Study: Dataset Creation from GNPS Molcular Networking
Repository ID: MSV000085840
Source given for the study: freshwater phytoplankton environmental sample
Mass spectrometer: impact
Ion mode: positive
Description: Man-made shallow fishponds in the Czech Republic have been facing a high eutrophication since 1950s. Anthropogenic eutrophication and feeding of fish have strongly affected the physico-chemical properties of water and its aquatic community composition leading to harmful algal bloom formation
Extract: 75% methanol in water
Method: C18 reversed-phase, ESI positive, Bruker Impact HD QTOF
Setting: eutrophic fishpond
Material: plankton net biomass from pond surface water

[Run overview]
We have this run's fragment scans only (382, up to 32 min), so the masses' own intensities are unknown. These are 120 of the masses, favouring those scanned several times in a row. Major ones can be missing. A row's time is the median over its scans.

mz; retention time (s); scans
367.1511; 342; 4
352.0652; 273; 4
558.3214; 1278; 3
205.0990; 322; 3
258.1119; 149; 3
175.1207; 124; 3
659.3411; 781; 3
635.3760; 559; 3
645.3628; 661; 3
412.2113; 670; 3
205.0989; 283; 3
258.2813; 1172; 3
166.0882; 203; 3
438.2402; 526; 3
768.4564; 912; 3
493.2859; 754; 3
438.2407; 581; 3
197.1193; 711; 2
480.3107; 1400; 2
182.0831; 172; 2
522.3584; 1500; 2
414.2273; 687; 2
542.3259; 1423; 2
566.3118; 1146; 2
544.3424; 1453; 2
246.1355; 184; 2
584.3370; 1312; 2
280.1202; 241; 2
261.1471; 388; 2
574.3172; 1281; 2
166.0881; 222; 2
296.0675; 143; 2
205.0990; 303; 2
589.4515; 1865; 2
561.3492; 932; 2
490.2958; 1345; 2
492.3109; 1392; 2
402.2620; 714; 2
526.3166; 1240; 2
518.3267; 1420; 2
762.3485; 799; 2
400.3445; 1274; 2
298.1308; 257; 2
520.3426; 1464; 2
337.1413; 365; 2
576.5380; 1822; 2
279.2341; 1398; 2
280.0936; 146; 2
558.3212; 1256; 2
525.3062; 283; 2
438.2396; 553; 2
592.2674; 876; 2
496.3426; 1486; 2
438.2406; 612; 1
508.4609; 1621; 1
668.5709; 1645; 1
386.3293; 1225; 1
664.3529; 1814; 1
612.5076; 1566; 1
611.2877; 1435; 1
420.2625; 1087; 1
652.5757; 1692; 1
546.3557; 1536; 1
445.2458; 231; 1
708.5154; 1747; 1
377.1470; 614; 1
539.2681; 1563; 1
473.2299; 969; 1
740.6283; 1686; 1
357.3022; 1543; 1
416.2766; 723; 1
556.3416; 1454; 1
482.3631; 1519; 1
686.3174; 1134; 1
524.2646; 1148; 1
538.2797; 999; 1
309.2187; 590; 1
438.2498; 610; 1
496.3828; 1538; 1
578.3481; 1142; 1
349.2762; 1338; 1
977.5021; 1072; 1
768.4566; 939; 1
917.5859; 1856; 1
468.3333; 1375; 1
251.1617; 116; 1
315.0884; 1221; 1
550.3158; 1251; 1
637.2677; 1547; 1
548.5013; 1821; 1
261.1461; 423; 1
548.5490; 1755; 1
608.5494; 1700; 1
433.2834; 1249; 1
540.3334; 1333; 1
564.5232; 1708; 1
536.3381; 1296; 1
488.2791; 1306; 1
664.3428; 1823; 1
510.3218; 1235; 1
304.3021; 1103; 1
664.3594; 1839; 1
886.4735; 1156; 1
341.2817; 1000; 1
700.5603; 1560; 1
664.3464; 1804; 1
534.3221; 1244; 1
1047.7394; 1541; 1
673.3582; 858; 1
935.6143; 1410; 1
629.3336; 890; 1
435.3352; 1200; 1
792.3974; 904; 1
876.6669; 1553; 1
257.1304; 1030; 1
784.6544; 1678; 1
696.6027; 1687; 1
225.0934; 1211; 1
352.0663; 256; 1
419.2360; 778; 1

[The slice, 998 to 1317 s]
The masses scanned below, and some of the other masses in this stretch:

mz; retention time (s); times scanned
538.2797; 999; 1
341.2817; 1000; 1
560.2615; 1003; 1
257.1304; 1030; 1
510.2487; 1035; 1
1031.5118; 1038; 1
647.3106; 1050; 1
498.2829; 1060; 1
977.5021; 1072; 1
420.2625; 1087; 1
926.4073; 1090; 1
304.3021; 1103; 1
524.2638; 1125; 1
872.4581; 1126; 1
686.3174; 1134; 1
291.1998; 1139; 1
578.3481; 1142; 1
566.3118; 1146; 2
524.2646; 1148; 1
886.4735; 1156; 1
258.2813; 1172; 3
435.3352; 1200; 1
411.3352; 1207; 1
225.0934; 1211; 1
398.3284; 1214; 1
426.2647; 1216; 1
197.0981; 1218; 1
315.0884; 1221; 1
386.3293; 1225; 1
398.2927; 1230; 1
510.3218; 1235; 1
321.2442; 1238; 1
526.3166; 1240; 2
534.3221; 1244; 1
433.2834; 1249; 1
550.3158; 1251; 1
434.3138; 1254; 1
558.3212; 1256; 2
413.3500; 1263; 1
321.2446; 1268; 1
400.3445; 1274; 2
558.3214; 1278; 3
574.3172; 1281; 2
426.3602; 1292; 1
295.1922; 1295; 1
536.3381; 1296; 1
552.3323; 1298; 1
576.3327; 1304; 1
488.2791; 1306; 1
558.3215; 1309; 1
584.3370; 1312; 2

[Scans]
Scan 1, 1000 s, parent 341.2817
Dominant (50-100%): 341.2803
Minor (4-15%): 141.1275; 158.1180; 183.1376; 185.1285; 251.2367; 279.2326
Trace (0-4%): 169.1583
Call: C19H37N2O3+; most likely C19H36N2O3 as [M+H]+. No structure assigned. (p = 0.77).
Peak assignments: 141.1275 C9H17O+; 158.1180 C8H16NO2+; 169.1583 C11H21O+; 183.1376 C11H19O2+; 185.1285 C9H17N2O2+; 251.2367 C17H31O+ (loss of C2H6N2O2); 279.2326 C18H31O2+ (loss of CH6N2O); 341.2803 C19H37N2O3+ (precursor)

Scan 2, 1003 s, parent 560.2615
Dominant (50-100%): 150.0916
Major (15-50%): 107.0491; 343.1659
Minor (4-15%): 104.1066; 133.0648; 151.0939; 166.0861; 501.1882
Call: By mass alone: 150.0916 C9H12NO+, 104.1066 C5H14NO+.

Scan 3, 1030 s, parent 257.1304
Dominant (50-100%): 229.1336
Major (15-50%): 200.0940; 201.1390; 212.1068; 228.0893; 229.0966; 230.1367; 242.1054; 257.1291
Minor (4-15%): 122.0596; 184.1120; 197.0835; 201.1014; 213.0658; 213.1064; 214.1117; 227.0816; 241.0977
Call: The ion is C15H17N2O2+. (p = 1.00).
Peak assignments: 122.0596 C7H8NO+; 184.1120 C13H14N+ (loss of C2H3NO2); 200.0940 C12H12N2O+•; 201.1390 C13H17N2+ (loss of C2O2); 212.1068 C14H14NO+ (loss of CH3NO); 213.0658 C12H9N2O2+ (loss of C3H8); 227.0816 C13H11N2O2+ (loss of C2H6); 228.0893 C13H12N2O2+•; 229.0966 C13H13N2O2+ (loss of C2H4); 229.1336 C14H17N2O+ (loss of CO); 241.0977 C14H13N2O2+ (loss of CH4); 242.1054 C14H14N2O2+•; 257.1291 C15H17N2O2+ (precursor)

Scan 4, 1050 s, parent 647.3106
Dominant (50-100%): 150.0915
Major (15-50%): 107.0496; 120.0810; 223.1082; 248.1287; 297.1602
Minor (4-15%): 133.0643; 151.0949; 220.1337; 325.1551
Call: By mass alone: 150.0915 C9H12NO+, 120.0810 C8H10N+, 107.0496 C7H7O+. Possible markers: 120.0810 (phenylalanine immonium).

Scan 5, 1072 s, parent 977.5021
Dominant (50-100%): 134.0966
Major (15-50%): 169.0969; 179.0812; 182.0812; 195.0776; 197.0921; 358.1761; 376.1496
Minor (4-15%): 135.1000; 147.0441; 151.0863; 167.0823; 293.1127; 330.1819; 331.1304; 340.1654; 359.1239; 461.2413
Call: By mass alone: 134.0966 C9H12N+.

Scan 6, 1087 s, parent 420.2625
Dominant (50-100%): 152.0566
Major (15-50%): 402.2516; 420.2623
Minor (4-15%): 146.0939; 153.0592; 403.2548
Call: C21H34N5O4+; most likely C21H33N5O4 as [M+H]+. No structure assigned. (p = 0.90).
Chance of each structure for C21H33N5O4 [M+H]+: O=C(O)CCCCCCCCCCCCCCC(=O)Nc1nc2[nH]cnc2c(=O)[nH]1 (in silico): 23%; not listed: 77%
Peak assignments: 152.0566 C5H6N5O+; 402.2516 C21H32N5O3+ (loss of H2O); 420.2623 C21H34N5O4+ (precursor)

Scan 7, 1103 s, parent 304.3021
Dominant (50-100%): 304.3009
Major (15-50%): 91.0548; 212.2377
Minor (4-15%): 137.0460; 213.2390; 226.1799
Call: [M]+ of C21H38N: Benzododecinium, CCCCCCCCCCCC[N+](C)(C)Cc1ccccc1, or an isomer much like it. (p = 0.96).
Peak assignments: 91.0548 C7H7+; 212.2377 C14H30N+ (loss of C7H8); 304.3009 C21H38N+ (precursor)

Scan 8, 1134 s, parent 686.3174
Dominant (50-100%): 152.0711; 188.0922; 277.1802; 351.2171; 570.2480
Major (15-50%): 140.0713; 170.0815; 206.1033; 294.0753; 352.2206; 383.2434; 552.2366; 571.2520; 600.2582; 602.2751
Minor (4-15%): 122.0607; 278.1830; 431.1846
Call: By mass alone: 170.0815 C8H12NO3+, 152.0711 C8H10NO2+, 140.0713 C7H10NO2+, 122.0607 C7H8NO+.

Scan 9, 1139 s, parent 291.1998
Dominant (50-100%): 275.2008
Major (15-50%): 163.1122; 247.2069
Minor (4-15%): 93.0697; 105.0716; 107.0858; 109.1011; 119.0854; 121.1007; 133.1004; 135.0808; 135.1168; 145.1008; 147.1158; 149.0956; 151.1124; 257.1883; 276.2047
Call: Unknown.

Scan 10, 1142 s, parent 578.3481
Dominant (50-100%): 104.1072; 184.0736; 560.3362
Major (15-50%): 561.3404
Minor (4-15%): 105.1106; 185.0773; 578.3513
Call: Level 3: related to LPC 18:2, with +C2H2O2 (+58.0055 Da). Ion C28H53NO9P+, neutral C28H52NO9P.
Peak assignments: 104.1072 C5H14NO+; 184.0736 C5H15NO4P+; 560.3362 C28H51NO8P+ (loss of H2O); 578.3513 C28H53NO9P+ (precursor)

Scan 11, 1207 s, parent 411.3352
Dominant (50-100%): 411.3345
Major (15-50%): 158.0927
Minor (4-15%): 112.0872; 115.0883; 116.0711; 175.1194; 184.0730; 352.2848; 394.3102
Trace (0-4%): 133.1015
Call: Tentatively the lipid FA 16:1 amide of arginine (C22H42N4O3, [M+H]+). (p = 0.64).
Peak assignments: 112.0872 C5H10N3+; 116.0711 C5H10NO2+; 133.1015 C10H13+; 158.0927 C6H12N3O2+; 175.1194 C6H15N4O2+; 352.2848 C21H38NO3+ (loss of CH5N3); 411.3345 C22H43N4O3+ (precursor)

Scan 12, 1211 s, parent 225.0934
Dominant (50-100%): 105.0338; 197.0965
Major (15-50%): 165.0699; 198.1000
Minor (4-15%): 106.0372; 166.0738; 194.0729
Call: Tentatively methyl 2-hydroxy-2,2-diphenylacetate, COC(=O)C(O)(c1ccccc1)c1ccccc1 (C15H14O3, [M+H-H2O]+). (p = 0.66).
Chance of each structure for C15H14O3 [M+H-H2O]+: methyl 2-hydroxy-2,2-diphenylacetate, COC(=O)C(O)(c1ccccc1)c1ccccc1: 66%; not listed: 34%
Peak assignments: 105.0338 C7H5O+; 165.0699 C13H9+ (loss of C2H4O2); 197.0965 C14H13O+ (loss of CO)

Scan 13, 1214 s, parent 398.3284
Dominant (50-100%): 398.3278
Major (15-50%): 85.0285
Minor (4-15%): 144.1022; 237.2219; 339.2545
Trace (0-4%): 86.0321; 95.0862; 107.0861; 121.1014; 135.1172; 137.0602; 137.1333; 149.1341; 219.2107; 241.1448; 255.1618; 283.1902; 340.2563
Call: acylcarnitine; CAR 16:1; C23H43NO4; [M+H]+.
Peak assignments: 85.0285 C4H5O2+; 95.0862 C7H11+; 107.0861 C8H11+; 121.1014 C9H13+; 135.1172 C10H15+; 137.0602 C8H9O2+; 137.1333 C10H17+; 144.1022 C7H14NO2+; 219.2107 C16H27+; 237.2219 C16H29O+; 241.1448 C13H21O4+; 283.1902 C16H27O4+; 339.2545 C20H35O4+ (loss of C3H9N); 398.3278 C23H44NO4+ (precursor)

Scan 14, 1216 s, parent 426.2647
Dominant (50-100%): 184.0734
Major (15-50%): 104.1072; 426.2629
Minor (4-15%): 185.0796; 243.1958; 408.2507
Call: Lipid: LPC 11:0 (C19H40NO7P, [M+H]+).
Peak assignments: 104.1072 C5H14NO+; 184.0734 C5H15NO4P+; 243.1958 C14H27O3+; 408.2507 C19H39NO6P+ (loss of H2O); 426.2629 C19H41NO7P+ (precursor)

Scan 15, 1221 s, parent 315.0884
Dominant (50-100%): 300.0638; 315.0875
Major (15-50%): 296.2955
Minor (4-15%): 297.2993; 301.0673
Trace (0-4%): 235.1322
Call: C17H15O6+; most likely C17H14O6 as [M+H]+. No structure assigned. (p = 0.70). Class: Flavonoids.
Chance of each structure: Pectolinarigenin, COc1ccc(-c2cc(=O)c3c(O)c(OC)c(O)cc3o2)cc1 as [M+H]+: 9%; Rosinidin, COc1cc(-c2oc3cc(=[O+]C)cc(O)c-3cc2O)ccc1O as [M]+: 9%; Ermanin, COc1ccc(-c2oc3cc(O)cc(O)c3c(=O)c2OC)cc1 as [M+H]+: 8%; Pilloin, COc1cc(O)c2c(=O)cc(-c3ccc(OC)c(O)c3)oc2c1 as [M+H]+: 7%; not listed: 67%
Peak assignments: 300.0638 C16H12O6+•; 315.0875 C17H15O6+ (precursor)

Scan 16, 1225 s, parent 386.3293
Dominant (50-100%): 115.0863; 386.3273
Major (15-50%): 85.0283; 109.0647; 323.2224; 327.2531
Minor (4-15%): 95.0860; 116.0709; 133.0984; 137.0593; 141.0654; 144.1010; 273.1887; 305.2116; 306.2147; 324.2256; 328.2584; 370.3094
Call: [M+H]+ of CAR 15:0, C22H43NO4 (rule-based lipid annotation).
Peak assignments: 85.0283 C4H5O2+; 95.0860 C7H11+; 109.0647 C7H9O+; 116.0709 C5H10NO2+; 137.0593 C8H9O2+; 327.2531 C19H35O4+ (loss of C3H9N); 386.3273 C22H44NO4+ (precursor)

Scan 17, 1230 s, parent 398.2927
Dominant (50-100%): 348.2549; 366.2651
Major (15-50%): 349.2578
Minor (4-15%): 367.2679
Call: Ion formula probably C22H40NO5+. (p = 0.73).
Peak assignments: 348.2549 C21H34NO3+; 366.2651 C21H36NO4+ (loss of CH4O)

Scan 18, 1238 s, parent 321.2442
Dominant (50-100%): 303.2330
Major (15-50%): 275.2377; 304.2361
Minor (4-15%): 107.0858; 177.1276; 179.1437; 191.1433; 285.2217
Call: C20H33O3+; most likely C20H32O3 as [M+H]+. No structure assigned. (p = 0.86).
Chance of each structure for C20H32O3 [M+H]+: 12,15-Epoxy-13,14-dimethyloctadeca-12,14,16-trienoic acid, CC=Cc1oc(CCCCCCCCCCC(=O)O)c(C)c1C: 33%; 6-Oxocativic acid, CC1=CC(=O)C2C(C)(C)CCCC2(C)C1CCC(C)CC(=O)O: 6%; not listed: 61%
Peak assignments: 107.0858 C8H11+; 177.1276 C12H17O+; 179.1437 C12H19O+; 191.1433 C13H19O+; 275.2377 C19H31O+ (loss of CH2O2); 285.2217 C20H29O+ (loss of 2 H2O); 303.2330 C20H31O2+ (loss of H2O)

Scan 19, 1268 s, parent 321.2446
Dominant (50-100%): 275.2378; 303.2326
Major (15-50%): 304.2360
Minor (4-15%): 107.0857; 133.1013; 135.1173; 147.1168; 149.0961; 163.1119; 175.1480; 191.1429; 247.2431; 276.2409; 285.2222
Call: C20H33O3+; most likely C20H32O3 as [M+H]+. No structure assigned. (p = 0.87).
Chance of each structure for C20H32O3 [M+H]+: 12,15-Epoxy-13,14-dimethyloctadeca-12,14,16-trienoic acid, CC=Cc1oc(CCCCCCCCCCC(=O)O)c(C)c1C: 45%; 6-Oxocativic acid, CC1=CC(=O)C2C(C)(C)CCCC2(C)C1CCC(C)CC(=O)O: 6%; not listed: 49%
Peak assignments: 107.0857 C8H11+; 133.1013 C10H13+; 135.1173 C10H15+; 147.1168 C11H15+; 149.0961 C10H13O+; 163.1119 C11H15O+; 175.1480 C13H19+; 191.1429 C13H19O+; 247.2431 C18H31+ (loss of C2H2O3); 275.2378 C19H31O+ (loss of CH2O2); 285.2222 C20H29O+ (loss of 2 H2O); 303.2326 C20H31O2+ (loss of H2O)

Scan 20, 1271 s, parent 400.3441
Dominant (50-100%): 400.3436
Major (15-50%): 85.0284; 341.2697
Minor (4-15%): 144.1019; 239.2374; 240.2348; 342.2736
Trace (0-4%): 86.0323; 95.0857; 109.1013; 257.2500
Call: Lipid: CAR 16:0 (C23H45NO4, [M+H]+).
Peak assignments: 85.0284 C4H5O2+; 95.0857 C7H11+; 109.1013 C8H13+; 144.1019 C7H14NO2+; 239.2374 C16H31O+; 341.2697 C20H37O4+ (loss of C3H9N); 400.3436 C23H46NO4+ (precursor)

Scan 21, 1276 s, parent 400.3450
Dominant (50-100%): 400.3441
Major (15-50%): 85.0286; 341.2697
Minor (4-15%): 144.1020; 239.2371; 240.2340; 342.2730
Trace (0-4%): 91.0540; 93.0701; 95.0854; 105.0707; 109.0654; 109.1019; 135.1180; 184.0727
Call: Lipid: CAR 16:0 (C23H45NO4, [M+H]+).
Peak assignments: 85.0286 C4H5O2+; 91.0540 C7H7+; 93.0701 C7H9+; 95.0854 C7H11+; 105.0707 C8H9+; 109.0654 C7H9O+; 109.1019 C8H13+; 144.1020 C7H14NO2+; 239.2371 C16H31O+; 341.2697 C20H37O4+ (loss of C3H9N); 400.3441 C23H46NO4+ (precursor)

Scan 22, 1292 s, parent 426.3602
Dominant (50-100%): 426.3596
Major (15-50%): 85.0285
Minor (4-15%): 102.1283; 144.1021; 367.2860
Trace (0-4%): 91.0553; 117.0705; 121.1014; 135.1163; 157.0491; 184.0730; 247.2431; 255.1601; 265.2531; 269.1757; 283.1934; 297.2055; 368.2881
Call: Level 3: CAR 18:1 | C25H47NO4 | [M+H]+.
Peak assignments: 85.0285 C4H5O2+; 91.0553 C7H7+; 102.1283 C6H16N+; 117.0705 C9H9+; 121.1014 C9H13+; 135.1163 C10H15+; 144.1021 C7H14NO2+; 157.0491 C7H9O4+; 247.2431 C18H31+; 255.1601 C14H23O4+; 265.2531 C18H33O+; 269.1757 C15H25O4+; 297.2055 C17H29O4+; 367.2860 C22H39O4+ (loss of C3H9N); 426.3596 C25H48NO4+ (precursor)

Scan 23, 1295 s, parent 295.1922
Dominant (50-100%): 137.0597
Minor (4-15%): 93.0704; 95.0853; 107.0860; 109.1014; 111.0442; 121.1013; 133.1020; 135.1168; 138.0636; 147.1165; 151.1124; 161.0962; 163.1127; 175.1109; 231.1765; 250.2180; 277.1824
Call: C17H27O4+; most likely C17H26O4 as [M+H]+. No structure assigned. (p = 0.80).
Peak assignments: 93.0704 C7H9+; 95.0853 C7H11+; 107.0860 C8H11+; 109.1014 C8H13+; 111.0442 C6H7O2+; 121.1013 C9H13+; 133.1020 C10H13+; 135.1168 C10H15+; 137.0597 C8H9O2+; 147.1165 C11H15+; 151.1124 C10H15O+; 161.0962 C11H13O+; 163.1127 C11H15O+

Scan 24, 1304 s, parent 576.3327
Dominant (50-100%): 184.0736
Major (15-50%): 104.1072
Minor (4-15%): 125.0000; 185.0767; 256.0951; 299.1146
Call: C28H51NO9P+; most likely C28H50NO9P as [M+H]+. No structure assigned. (p = 0.78). Class: Glycerophospholipids.
Peak assignments: 104.1072 C5H14NO+; 125.0000 C2H6O4P+; 184.0736 C5H15NO4P+; 256.0951 C8H19NO6P+

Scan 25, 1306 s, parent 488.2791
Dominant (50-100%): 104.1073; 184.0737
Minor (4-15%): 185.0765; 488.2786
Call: Level 3: LPC 16:4 | C24H42NO7P | [M+H]+.
Peak assignments: 104.1073 C5H14NO+; 184.0737 C5H15NO4P+; 488.2786 C24H43NO7P+ (precursor)

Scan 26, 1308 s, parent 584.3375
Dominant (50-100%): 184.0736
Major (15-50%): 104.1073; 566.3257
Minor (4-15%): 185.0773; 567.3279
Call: C30H51NO8P+; most likely C30H50NO8P as [M+H]+. No structure assigned. (p = 0.90).
Peak assignments: 104.1073 C5H14NO+; 184.0736 C5H15NO4P+; 566.3257 C30H49NO7P+ (loss of H2O)

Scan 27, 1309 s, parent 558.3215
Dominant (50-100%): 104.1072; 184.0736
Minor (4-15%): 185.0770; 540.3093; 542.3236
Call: Tentatively the lipid LPC 20:5;O (C28H48NO8P, [M+H]+). (p = 0.66).
Peak assignments: 104.1072 C5H14NO+; 184.0736 C5H15NO4P+; 540.3093 C28H47NO7P+ (loss of H2O)

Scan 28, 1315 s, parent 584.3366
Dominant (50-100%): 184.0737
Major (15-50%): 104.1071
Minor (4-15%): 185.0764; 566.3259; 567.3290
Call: C30H51NO8P+; most likely C30H50NO8P as [M+H]+. No structure assigned. (p = 0.90).
Peak assignments: 104.1071 C5H14NO+; 184.0737 C5H15NO4P+; 566.3259 C30H49NO7P+ (loss of H2O)

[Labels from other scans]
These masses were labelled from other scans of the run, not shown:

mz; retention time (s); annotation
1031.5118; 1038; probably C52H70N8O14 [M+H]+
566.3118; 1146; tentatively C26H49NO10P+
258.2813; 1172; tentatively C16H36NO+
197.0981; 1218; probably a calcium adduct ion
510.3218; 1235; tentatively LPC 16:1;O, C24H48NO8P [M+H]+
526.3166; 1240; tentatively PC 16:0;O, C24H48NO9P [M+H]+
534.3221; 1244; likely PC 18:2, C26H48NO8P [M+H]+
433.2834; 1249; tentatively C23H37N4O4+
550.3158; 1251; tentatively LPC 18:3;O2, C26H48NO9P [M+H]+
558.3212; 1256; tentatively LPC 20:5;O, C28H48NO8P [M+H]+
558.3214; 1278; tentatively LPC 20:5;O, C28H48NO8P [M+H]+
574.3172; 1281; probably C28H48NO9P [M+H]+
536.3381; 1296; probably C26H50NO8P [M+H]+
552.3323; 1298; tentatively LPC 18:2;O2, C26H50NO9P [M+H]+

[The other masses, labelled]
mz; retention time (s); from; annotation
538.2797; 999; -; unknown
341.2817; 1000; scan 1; probably C19H36N2O3 [M+H]+
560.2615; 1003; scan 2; unknown
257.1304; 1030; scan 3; C15H17N2O2+
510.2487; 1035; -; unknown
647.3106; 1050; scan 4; unknown
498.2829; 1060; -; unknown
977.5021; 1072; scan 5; unknown
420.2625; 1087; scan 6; probably C21H33N5O4 [M+H]+
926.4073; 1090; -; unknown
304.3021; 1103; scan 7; Benzododecinium or an isomer, C21H38N [M]+, usually a lab contaminant
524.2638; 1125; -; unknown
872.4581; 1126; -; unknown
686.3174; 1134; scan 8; unknown
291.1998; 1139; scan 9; unknown
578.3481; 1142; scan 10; C28H53NO9P+
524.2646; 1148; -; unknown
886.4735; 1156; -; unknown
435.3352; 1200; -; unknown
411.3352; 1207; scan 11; tentatively FA 16:1 amide of arginine, C22H42N4O3 [M+H]+
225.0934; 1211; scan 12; tentatively methyl 2-hydroxy-2,2-diphenylacetate, C15H14O3 [M+H-H2O]+
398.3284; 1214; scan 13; CAR 16:1, C23H43NO4 [M+H]+
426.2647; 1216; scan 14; LPC 11:0, C19H40NO7P [M+H]+
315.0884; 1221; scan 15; probably C17H14O6 [M+H]+
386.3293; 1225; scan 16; CAR 15:0, C22H43NO4 [M+H]+
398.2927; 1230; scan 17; tentatively C22H40NO5+
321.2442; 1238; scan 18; probably C20H32O3 [M+H]+
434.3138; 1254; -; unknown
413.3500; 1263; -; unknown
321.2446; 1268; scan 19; probably C20H32O3 [M+H]+
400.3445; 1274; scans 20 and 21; CAR 16:0, C23H45NO4 [M+H]+
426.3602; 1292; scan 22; CAR 18:1, C25H47NO4 [M+H]+
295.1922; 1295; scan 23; probably C17H26O4 [M+H]+
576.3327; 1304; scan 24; probably C28H50NO9P [M+H]+
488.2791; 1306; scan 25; LPC 16:4, C24H42NO7P [M+H]+
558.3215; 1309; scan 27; tentatively LPC 20:5;O, C28H48NO8P [M+H]+
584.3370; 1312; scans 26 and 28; probably C30H50NO8P [M+H]+